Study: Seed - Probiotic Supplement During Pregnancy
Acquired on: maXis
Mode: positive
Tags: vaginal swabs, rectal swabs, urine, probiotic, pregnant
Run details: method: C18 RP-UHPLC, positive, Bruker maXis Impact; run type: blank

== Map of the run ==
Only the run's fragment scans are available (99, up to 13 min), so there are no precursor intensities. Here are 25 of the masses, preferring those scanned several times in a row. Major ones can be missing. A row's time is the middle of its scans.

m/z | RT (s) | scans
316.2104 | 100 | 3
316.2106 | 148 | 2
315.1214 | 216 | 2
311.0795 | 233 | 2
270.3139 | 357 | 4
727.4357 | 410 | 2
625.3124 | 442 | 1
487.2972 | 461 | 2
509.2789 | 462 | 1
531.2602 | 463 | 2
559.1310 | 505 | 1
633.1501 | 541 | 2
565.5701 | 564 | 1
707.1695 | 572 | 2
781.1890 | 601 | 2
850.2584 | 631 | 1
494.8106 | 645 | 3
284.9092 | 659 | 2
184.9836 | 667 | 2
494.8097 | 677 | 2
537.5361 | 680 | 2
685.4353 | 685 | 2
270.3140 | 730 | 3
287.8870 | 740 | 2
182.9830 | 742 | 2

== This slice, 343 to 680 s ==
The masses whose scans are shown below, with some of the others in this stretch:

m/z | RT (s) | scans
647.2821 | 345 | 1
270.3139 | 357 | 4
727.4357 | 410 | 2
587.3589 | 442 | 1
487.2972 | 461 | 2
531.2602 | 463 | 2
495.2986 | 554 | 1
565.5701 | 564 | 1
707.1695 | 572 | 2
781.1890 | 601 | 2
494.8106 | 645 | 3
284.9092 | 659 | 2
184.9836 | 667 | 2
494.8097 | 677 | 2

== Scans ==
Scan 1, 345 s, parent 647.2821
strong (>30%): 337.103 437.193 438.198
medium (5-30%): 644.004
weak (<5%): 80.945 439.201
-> Ranked ion formulas (unconfirmed): C30H48O13P+, score 0.29; C35H44NaO10+, score 0.13.

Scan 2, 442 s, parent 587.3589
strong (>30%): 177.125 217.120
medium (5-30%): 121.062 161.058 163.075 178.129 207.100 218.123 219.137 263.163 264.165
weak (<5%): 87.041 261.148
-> Ion formula C34H51O8+; adduct and structure open. This scan alone may not settle the call. Much of the strong signal is not assigned to this ion.

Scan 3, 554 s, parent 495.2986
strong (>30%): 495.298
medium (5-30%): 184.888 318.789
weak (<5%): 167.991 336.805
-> Ion formula C29H45NaO3P+; adduct and structure open. Another ion of the same compound would help confirm this.

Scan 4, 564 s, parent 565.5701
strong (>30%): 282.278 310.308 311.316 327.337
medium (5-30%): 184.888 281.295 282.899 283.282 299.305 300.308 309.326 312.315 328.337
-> [M+H]+ of C36H72N2O2; probably N-[2-(hexadecanoylamino)ethyl]octadecanamide, CCCCCCCCCCCCCCCCCC(=O)NCCNC(=O)CCCCCCCCCCCCCCC or a near isomer. Confidence 0.73. Class: Fatty Acyls.
Peaks:
327.337: C20H43N2O+
310.308: C20H40NO+
309.326: C20H41N2+
299.305: C18H39N2O+
282.278: C18H36NO+
281.295: C18H37N2+

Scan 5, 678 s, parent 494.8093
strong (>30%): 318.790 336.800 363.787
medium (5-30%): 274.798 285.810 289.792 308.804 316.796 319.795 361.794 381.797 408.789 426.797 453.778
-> Reads as inorganic or metal-containing ion. Confidence 0.80.

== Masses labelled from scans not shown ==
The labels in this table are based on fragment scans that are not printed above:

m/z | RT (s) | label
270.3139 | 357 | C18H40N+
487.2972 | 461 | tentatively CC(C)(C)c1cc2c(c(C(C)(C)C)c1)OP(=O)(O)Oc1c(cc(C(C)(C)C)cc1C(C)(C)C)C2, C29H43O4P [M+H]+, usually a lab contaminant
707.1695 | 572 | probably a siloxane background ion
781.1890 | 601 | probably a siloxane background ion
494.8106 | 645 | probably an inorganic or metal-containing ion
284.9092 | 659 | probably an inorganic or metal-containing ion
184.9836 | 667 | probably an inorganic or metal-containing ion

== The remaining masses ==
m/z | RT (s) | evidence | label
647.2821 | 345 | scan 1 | unknown
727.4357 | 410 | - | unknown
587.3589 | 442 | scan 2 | probably C34H51O8+ (the spectrum may be mixed)
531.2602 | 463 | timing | probably [M+2Na-H]+ of the molecule that gives 487.2972 (C29H43O4P), usually a lab contaminant
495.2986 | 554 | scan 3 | probably C29H45NaO3P+
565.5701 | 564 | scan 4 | likely N-[2-(hexadecanoylamino)ethyl]octadecanamide or an isomer, C36H72N2O2 [M+H]+, usually a lab contaminant
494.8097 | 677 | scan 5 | probably an inorganic or metal-containing ion

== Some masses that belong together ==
- At 461 s, 2 masses probably come from one molecule, tentatively CC(C)(C)c1cc2c(c(C(C)(C)C)c1)OP(=O)(O)Oc1c(cc(C(C)(C)C)cc1C(C)(C)C)C2 (C29H43O4P), usually a lab contaminant: 487.2972 [M+H]+ and 531.2602 [M+2Na-H]+.